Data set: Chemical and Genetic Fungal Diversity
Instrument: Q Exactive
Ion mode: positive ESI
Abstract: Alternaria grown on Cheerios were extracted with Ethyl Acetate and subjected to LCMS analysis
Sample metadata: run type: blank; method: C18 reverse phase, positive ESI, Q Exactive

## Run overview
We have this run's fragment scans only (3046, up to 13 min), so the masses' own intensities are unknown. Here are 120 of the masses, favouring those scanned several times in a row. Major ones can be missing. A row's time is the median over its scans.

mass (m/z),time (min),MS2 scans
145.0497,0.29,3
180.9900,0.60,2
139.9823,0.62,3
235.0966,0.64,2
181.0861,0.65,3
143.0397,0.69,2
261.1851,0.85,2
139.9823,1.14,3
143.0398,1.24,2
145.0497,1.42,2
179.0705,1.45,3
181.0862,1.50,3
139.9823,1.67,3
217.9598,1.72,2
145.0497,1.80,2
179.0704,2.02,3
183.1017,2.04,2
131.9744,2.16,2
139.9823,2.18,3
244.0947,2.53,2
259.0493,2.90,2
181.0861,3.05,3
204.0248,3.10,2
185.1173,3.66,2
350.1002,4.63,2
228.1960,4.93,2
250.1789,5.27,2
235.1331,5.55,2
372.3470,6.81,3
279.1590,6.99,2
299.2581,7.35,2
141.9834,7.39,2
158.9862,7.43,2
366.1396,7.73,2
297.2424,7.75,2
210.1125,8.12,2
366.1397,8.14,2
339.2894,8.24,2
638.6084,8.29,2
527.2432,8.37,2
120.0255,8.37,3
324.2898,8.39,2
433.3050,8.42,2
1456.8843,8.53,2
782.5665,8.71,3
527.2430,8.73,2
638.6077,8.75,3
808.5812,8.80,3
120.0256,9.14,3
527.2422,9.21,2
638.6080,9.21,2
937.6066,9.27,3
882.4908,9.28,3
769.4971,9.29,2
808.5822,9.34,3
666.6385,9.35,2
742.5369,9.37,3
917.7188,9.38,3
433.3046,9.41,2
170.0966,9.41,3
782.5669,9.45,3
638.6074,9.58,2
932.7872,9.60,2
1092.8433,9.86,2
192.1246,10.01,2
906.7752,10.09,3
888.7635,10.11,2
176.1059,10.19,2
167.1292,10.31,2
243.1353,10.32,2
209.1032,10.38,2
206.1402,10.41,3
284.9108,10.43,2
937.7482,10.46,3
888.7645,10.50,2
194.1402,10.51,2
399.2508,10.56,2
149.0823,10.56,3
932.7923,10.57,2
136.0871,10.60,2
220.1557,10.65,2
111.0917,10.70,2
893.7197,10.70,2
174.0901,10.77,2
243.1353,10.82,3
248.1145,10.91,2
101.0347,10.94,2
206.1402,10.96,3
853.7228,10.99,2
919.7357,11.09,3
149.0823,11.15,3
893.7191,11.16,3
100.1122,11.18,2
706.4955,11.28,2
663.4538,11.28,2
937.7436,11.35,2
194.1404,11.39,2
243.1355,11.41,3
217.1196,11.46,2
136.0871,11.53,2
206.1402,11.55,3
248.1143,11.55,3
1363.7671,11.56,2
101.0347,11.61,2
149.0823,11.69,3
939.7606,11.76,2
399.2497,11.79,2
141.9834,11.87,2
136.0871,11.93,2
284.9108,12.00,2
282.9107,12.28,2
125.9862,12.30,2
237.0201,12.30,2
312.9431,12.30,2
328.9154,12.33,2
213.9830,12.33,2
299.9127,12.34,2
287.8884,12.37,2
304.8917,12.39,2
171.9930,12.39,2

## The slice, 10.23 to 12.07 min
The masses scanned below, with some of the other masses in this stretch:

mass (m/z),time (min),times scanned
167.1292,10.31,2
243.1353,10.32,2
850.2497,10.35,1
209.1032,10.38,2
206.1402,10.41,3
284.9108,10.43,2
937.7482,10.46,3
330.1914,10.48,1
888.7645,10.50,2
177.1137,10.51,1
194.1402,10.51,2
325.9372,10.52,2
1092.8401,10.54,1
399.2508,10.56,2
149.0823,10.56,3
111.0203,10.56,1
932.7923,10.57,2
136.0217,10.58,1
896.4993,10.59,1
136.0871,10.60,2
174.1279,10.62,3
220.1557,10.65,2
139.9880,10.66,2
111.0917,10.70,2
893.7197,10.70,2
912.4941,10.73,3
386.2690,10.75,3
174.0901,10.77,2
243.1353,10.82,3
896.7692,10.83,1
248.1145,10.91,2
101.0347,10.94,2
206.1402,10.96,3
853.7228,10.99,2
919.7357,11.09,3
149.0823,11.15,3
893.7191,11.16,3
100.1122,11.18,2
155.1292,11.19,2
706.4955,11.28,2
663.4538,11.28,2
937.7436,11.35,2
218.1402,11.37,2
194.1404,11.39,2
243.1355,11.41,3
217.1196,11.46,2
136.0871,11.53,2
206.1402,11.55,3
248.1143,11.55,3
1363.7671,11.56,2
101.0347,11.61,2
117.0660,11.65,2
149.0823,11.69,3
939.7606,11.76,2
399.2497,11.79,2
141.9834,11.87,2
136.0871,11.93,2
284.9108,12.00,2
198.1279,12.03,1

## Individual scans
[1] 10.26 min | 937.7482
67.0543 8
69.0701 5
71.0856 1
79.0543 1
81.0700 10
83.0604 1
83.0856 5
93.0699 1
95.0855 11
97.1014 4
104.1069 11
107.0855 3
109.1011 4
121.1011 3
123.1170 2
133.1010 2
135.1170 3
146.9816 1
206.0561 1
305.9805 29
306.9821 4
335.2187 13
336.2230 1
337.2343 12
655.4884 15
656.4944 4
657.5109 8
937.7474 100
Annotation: Tentative composition C57H102NaO8+. A better scan would help confirm this.
Assigned peaks: 937.7474 = C57H102NaO8+ (precursor) | 657.5109 = C41H69O6+ | 337.2343 = C18H34NaO4+ | 335.2187 = C18H32NaO4+ | 135.1170 = C10H15+ | 133.1010 = C10H13+ | 123.1170 = C9H15+ | 121.1011 = C9H13+ | 109.1011 = C8H13+ | 107.0855 = C8H11+ | 97.1014 = C7H13+ | 95.0855 = C7H11+ | 93.0699 = C7H9+ | 83.0856 = C6H11+ | 81.0700 = C6H9+ | 79.0543 = C6H7+ | 71.0856 = C5H11+ | 69.0701 = C5H9+ | 67.0543 = C5H7+

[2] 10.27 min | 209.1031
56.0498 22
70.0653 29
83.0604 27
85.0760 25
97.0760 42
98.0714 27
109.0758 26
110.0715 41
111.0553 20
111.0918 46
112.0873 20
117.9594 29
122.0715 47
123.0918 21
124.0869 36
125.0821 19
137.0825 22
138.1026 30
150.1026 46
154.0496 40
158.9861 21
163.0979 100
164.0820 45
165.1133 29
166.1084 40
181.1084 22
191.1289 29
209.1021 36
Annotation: Tentative composition C9H13N4O2+.
Assigned peaks: 209.1021 = C9H13N4O2+ (precursor) | 181.1084 = C8H13N4O+ (CO lost) | 165.1133 = C8H13N4+ (CO2 lost) | 164.0820 = C8H10N3O+ (CH3NO lost) | 163.0979 = C8H11N4+ (CH2O2 lost) | 150.1026 = C8H12N3+ (CHNO2 lost) | 138.1026 = C7H12N3+ (C2HNO2 lost) | 137.0825 = C6H9N4+ (C3H4O2 lost) | 125.0821 = C5H9N4+ (C4H4O2 lost) | 124.0869 = C6H10N3+ (C3H3NO2 lost) | 123.0918 = C7H11N2+ (C2H2N2O2 lost) | 122.0715 = C6H8N3+ (C3H5NO2 lost) | 112.0873 = C5H10N3+ (C4H3NO2 lost) | 111.0918 = C6H11N2+ (C3H2N2O2 lost) | 111.0553 = C5H7N2O+ (C4H6N2O lost) | 110.0715 = C5H8N3+ (C4H5NO2 lost) | 109.0758 = C6H9N2+ | 98.0714 = C4H8N3+ | 97.0760 = C5H9N2+ | 85.0760 = C4H9N2+ | 83.0604 = C4H7N2+ | 70.0653 = C4H8N+ | 56.0498 = C3H6N+

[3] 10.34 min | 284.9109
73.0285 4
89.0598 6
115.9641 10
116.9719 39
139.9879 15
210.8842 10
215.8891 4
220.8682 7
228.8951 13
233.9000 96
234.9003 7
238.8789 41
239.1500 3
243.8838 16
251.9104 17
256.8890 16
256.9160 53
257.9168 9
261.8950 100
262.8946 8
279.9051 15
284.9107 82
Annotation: Likely inorganic or metal-containing ion.

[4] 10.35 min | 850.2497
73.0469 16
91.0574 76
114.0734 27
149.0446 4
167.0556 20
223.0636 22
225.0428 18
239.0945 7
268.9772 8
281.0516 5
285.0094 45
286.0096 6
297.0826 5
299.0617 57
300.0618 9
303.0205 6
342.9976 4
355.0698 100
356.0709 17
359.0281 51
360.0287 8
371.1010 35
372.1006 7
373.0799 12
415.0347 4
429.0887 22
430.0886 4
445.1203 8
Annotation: Likely siloxane background ion.

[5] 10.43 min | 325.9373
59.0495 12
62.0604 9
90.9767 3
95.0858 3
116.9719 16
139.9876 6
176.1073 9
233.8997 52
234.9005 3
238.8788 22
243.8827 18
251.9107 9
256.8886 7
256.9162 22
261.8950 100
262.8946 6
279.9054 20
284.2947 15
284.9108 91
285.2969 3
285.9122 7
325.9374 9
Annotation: Likely inorganic or metal-containing ion.

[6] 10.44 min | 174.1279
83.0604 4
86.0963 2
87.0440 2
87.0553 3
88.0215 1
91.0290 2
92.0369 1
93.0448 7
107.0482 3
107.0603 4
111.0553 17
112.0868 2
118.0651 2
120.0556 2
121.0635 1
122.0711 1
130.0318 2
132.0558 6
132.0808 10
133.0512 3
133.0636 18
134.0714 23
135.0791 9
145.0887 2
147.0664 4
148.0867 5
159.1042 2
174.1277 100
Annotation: Tentative composition C12H16N+. This spectrum alone may not be enough to confirm it.

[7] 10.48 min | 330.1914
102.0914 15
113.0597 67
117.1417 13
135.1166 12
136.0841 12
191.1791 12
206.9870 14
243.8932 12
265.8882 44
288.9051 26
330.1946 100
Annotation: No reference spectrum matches. No formula scored well. Fragments with one fitting formula: 135.1166 C10H15+, 113.0597 C6H9O2+, 102.0914 C5H12NO+.

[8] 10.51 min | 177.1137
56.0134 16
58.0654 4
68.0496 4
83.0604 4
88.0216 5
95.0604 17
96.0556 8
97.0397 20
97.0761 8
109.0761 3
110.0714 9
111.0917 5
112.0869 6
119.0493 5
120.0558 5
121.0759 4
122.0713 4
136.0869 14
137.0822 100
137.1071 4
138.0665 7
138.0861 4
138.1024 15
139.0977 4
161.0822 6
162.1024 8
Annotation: Tentative composition C9H13N4+. Another ion of the same compound would help confirm this.
Assigned peaks: 161.0822 = C8H9N4+ (CH4 lost) | 138.1024 = C7H12N3+ (C2HN lost) | 137.0822 = C6H9N4+ (C3H4 lost) | 136.0869 = C7H10N3+ (C2H3N lost) | 122.0713 = C6H8N3+ (C3H5N lost) | 120.0558 = C6H6N3+ (C3H7N lost) | 112.0869 = C5H10N3+ (C4H3N lost) | 111.0917 = C6H11N2+ (C3H2N2 lost) | 110.0714 = C5H8N3+ (C4H5N lost) | 97.0761 = C5H9N2+ (C4H4N2 lost) | 96.0556 = C4H6N3+ (C5H7N lost) | 95.0604 = C5H7N2+ (C4H6N2 lost) | 83.0604 = C4H7N2+ (C5H6N2 lost) | 58.0654 = C3H8N+

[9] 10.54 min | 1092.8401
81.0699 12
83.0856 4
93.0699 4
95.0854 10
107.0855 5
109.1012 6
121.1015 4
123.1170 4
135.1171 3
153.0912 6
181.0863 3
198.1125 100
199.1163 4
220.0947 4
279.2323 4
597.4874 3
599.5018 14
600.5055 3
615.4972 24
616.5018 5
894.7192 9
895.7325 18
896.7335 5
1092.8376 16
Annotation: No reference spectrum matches. No formula scored well. Fragments with one fitting formula: 109.1012 C8H13+, 107.0855 C8H11+, 95.0854 C7H11+, 81.0699 C6H9+.

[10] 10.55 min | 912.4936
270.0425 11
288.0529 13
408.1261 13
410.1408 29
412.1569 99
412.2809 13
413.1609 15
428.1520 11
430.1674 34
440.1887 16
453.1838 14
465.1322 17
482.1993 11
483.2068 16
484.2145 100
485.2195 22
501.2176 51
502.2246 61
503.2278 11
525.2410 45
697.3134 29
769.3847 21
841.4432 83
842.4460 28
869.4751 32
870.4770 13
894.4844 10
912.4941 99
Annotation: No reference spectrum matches. No formula scored well. Mass differences fit H2O to 894.4844.

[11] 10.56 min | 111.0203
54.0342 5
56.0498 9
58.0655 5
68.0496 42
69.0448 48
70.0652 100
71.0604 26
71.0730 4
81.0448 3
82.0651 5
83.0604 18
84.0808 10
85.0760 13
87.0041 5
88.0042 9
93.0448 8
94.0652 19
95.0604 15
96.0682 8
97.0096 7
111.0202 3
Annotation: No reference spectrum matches. No formula scored well.

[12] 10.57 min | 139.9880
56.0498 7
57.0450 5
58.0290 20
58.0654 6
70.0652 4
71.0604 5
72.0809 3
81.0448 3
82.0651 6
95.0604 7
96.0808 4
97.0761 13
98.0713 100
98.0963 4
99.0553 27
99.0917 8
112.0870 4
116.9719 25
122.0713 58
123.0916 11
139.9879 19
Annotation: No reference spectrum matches. No formula scored well.

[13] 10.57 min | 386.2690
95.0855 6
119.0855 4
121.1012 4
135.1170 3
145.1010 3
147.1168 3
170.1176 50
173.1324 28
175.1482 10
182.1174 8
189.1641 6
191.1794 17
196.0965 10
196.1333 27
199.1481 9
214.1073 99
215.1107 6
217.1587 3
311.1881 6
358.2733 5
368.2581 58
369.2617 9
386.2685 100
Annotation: Ion C24H36NO3+, likely [M+H]+ of C24H35NO3; structure open.
Assigned peaks: 386.2685 = C24H36NO3+ (precursor) | 368.2581 = C24H34NO2+ (H2O lost) | 358.2733 = C23H36NO2+ (CO lost) | 199.1481 = C15H19+ | 196.1333 = C11H18NO2+ | 196.0965 = C10H14NO3+ | 191.1794 = C14H23+ | 189.1641 = C14H21+ | 182.1174 = C10H16NO2+ | 175.1482 = C13H19+ | 173.1324 = C13H17+ | 170.1176 = C9H16NO2+ | 119.0855 = C9H11+ | 95.0855 = C7H11+

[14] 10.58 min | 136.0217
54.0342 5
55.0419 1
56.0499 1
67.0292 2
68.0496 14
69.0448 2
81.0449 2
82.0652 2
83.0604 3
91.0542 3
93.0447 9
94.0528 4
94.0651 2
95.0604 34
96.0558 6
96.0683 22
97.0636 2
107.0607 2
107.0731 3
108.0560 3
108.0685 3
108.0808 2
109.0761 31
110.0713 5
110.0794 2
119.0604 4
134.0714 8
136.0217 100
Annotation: Tentative composition C7H6NS+. This spectrum alone may not be enough to confirm it.

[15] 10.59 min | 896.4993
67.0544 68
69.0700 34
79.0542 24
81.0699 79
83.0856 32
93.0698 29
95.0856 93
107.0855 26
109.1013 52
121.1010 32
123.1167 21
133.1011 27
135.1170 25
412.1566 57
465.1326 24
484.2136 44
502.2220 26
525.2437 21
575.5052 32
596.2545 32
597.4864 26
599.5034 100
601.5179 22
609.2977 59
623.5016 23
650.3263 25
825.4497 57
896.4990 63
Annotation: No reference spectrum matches. No formula scored well. Fragments with one fitting formula: 135.1170 C10H15+, 133.1011 C10H13+, 123.1167 C9H15+, 121.1010 C9H13+, 109.1013 C8H13+, 107.0855 C8H11+, 95.0856 C7H11+, 93.0698 C7H9+, 83.0856 C6H11+, 81.0699 C6H9+, 79.0542 C6H7+, 69.0700 C5H9+, 67.0544 C5H7+.

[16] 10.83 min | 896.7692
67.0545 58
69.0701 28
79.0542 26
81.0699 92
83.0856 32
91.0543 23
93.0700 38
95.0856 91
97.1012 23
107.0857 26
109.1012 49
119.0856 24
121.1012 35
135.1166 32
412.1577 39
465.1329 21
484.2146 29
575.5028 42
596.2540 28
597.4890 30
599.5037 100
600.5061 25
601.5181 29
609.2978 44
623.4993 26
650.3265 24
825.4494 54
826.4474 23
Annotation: Level 3: TG 54:6 | C57H98O6 | [M+NH4]+.
Assigned peaks: 601.5181 = C39H69O4+ | 599.5037 = C39H67O4+ | 597.4890 = C39H65O4+ | 575.5028 = C37H67O4+ | 135.1166 = C10H15+ | 121.1012 = C9H13+ | 119.0856 = C9H11+ | 109.1012 = C8H13+ | 107.0857 = C8H11+ | 97.1012 = C7H13+ | 95.0856 = C7H11+ | 93.0700 = C7H9+ | 91.0543 = C7H7+ | 83.0856 = C6H11+ | 81.0699 = C6H9+ | 79.0542 = C6H7+ | 69.0701 = C5H9+ | 67.0545 = C5H7+

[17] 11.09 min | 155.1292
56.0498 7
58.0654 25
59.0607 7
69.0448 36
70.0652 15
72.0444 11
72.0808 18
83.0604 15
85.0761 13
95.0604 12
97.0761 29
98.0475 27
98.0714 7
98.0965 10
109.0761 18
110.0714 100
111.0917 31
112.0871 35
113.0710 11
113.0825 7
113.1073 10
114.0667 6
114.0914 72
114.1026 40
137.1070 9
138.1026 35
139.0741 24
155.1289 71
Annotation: The ion is C7H15N4+.
Assigned peaks: 155.1289 = C7H15N4+ (precursor) | 138.1026 = C7H12N3+ (NH3 lost) | 114.1026 = C5H12N3+ (C2H3N lost) | 113.1073 = C6H13N2+ (CH2N2 lost) | 113.0825 = C4H9N4+ (C3H6 lost) | 112.0871 = C5H10N3+ (C2H5N lost) | 111.0917 = C6H11N2+ (CH4N2 lost) | 110.0714 = C5H8N3+ (C2H7N lost) | 109.0761 = C6H9N2+ (CH6N2 lost) | 98.0965 = C6H12N+ (CH3N3 lost) | 98.0714 = C4H8N3+ (C3H7N lost) | 97.0761 = C5H9N2+ (C2H6N2 lost) | 95.0604 = C5H7N2+ (C2H8N2 lost) | 85.0761 = C4H9N2+ (C3H6N2 lost) | 83.0604 = C4H7N2+ (C3H8N2 lost) | 72.0808 = C4H10N+ (C3H5N3 lost) | 70.0652 = C4H8N+ (C3H7N3 lost) | 69.0448 = C3H5N2+ (C4H10N2 lost) | 59.0607 = C2H7N2+ (C5H8N2 lost) | 58.0654 = C3H8N+ (C4H7N3 lost) | 56.0498 = C3H6N+ (C4H9N3 lost)

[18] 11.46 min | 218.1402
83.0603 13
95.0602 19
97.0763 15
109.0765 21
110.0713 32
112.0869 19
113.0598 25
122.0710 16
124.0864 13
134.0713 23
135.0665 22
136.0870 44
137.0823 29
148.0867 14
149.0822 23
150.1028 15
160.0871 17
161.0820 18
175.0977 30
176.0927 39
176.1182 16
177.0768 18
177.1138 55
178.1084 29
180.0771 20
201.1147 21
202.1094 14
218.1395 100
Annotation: Tentative composition C11H16N5+.
Assigned peaks: 218.1395 = C11H16N5+ (precursor) | 202.1094 = C10H12N5+ (CH4 lost) | 178.1084 = C8H12N5+ (C3H4 lost) | 176.1182 = C10H14N3+ (CH2N2 lost) | 176.0927 = C8H10N5+ (C3H6 lost) | 175.0977 = C9H11N4+ (C2H5N lost) | 161.0820 = C8H9N4+ (C3H7N lost) | 160.0871 = C9H10N3+ (C2H6N2 lost) | 150.1028 = C8H12N3+ (C3H4N2 lost) | 149.0822 = C7H9N4+ (C4H7N lost) | 148.0867 = C8H10N3+ (C3H6N2 lost) | 137.0823 = C6H9N4+ (C5H7N lost) | 136.0870 = C7H10N3+ (C4H6N2 lost) | 135.0665 = C6H7N4+ (C5H9N lost) | 134.0713 = C7H8N3+ (C4H8N2 lost) | 124.0864 = C6H10N3+ (C5H6N2 lost) | 122.0710 = C6H8N3+ (C5H8N2 lost) | 112.0869 = C5H10N3+ | 110.0713 = C5H8N3+ | 109.0765 = C6H9N2+ | 97.0763 = C5H9N2+ | 95.0602 = C5H7N2+ | 83.0603 = C4H7N2+

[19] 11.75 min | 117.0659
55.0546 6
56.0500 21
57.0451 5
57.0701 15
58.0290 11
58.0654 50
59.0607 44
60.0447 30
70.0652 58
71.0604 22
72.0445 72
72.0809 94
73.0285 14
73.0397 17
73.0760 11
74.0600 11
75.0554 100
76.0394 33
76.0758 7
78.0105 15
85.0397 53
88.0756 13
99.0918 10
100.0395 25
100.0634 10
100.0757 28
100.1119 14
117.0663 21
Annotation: The ion is C4H9N2O2+.
Assigned peaks: 117.0663 = C4H9N2O2+ (precursor) | 100.0395 = C4H6NO2+ (NH3 lost) | 85.0397 = C3H5N2O+ (CH4O lost) | 76.0394 = C2H6NO2+ (C2H3N lost) | 75.0554 = C2H7N2O+ (C2H2O lost) | 74.0600 = C3H8NO+ (HNCO lost) | 73.0760 = C3H9N2+ (CO2 lost) | 73.0397 = C2H5N2O+ (C2H4O lost) | 73.0285 = C3H5O2+ (CH4N2 lost) | 72.0445 = C3H6NO+ (CH3NO lost) | 71.0604 = C3H7N2+ (CH2O2 lost) | 60.0447 = C2H6NO+ (C2H3NO lost) | 59.0607 = C2H7N2+ (C2H2O2 lost) | 58.0654 = C3H8N+ (CHNO2 lost) | 58.0290 = C2H4NO+ (C2H5NO lost) | 57.0451 = C2H5N2+ (C2H4O2 lost) | 56.0500 = C3H6N+ (CH3NO2 lost)

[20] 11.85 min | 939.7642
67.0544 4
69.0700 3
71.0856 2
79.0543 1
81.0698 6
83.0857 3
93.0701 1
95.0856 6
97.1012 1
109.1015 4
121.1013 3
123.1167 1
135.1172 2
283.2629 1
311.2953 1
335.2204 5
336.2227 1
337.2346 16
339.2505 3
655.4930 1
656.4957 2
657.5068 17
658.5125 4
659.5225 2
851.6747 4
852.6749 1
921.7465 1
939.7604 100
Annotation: Ion C57H104NaO8+, likely [M+Na]+ of C57H104O8; structure open.
Assigned peaks: 939.7604 = C57H104NaO8+ (precursor) | 851.6747 = C52H92NaO7+ (C5H12O lost) | 655.4930 = C39H68NaO6+ | 339.2505 = C18H36NaO4+ | 337.2346 = C18H34NaO4+ | 335.2204 = C18H32NaO4+ | 311.2953 = C20H39O2+ | 283.2629 = C18H35O2+ | 135.1172 = C10H15+ | 123.1167 = C9H15+ | 121.1013 = C9H13+ | 109.1015 = C8H13+ | 97.1012 = C7H13+ | 95.0856 = C7H11+ | 93.0701 = C7H9+ | 83.0857 = C6H11+ | 81.0698 = C6H9+ | 79.0543 = C6H7+ | 71.0856 = C5H11+ | 69.0700 = C5H9+ | 67.0544 = C5H7+

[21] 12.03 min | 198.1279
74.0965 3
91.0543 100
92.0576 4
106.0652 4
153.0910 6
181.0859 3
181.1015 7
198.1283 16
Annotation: The ion is C14H16N+.
Assigned peaks: 198.1283 = C14H16N+ (precursor) | 181.1015 = C14H13+ (NH3 lost) | 106.0652 = C7H8N+ (C7H8 lost) | 91.0543 = C7H7+

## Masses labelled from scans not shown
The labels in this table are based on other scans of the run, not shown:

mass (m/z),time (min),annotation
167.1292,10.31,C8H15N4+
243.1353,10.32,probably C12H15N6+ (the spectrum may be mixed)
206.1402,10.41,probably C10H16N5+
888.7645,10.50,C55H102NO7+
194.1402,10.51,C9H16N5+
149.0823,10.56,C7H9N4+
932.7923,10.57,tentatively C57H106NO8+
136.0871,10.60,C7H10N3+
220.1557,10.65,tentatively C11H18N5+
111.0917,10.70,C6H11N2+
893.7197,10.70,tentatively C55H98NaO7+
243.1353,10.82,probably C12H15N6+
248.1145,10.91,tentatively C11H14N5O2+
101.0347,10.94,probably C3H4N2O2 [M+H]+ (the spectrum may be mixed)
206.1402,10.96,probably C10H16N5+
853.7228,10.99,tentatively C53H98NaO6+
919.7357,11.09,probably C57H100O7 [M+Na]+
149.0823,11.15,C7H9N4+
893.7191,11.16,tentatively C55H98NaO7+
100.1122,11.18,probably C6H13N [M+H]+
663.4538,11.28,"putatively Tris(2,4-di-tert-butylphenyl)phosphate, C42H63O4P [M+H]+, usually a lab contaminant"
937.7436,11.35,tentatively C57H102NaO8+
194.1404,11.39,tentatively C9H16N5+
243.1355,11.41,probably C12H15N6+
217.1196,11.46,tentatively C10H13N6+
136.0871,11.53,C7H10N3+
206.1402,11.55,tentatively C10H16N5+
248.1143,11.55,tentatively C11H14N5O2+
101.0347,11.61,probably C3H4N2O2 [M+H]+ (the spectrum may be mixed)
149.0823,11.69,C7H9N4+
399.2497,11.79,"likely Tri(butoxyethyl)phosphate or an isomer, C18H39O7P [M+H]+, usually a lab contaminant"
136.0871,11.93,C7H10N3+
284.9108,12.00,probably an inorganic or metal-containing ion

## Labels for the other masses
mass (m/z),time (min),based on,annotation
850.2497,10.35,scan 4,probably a siloxane background ion
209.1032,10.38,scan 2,tentatively C9H13N4O2+
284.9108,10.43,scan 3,probably an inorganic or metal-containing ion
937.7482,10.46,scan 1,tentatively C57H102NaO8+
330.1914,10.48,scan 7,unknown
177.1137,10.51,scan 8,tentatively C9H13N4+
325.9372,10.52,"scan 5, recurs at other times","probably an inorganic or metal-containing ion (perhaps background, or a peak's tail)"
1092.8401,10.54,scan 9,unknown
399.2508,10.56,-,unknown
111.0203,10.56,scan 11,unknown
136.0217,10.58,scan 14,tentatively C7H6NS+
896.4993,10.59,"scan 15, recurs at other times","unknown (perhaps background, or a peak's tail)"
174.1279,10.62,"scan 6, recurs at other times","tentatively C12H16N+ (perhaps background, or a peak's tail)"
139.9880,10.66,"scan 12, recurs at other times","unknown (perhaps background, or a peak's tail)"
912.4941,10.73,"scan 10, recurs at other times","unknown (perhaps background, or a peak's tail)"
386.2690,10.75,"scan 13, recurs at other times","probably C24H35NO3 [M+H]+ (perhaps background, or a peak's tail)"
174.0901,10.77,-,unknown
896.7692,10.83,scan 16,"TG 54:6, C57H98O6 [M+NH4]+"
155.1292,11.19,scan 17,C7H15N4+
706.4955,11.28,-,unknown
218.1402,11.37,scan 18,tentatively C11H16N5+
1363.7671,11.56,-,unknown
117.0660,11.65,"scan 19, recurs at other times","C4H9N2O2+ (perhaps background, or a peak's tail)"
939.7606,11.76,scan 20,probably C57H104O8 [M+Na]+
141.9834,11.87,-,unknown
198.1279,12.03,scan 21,C14H16N+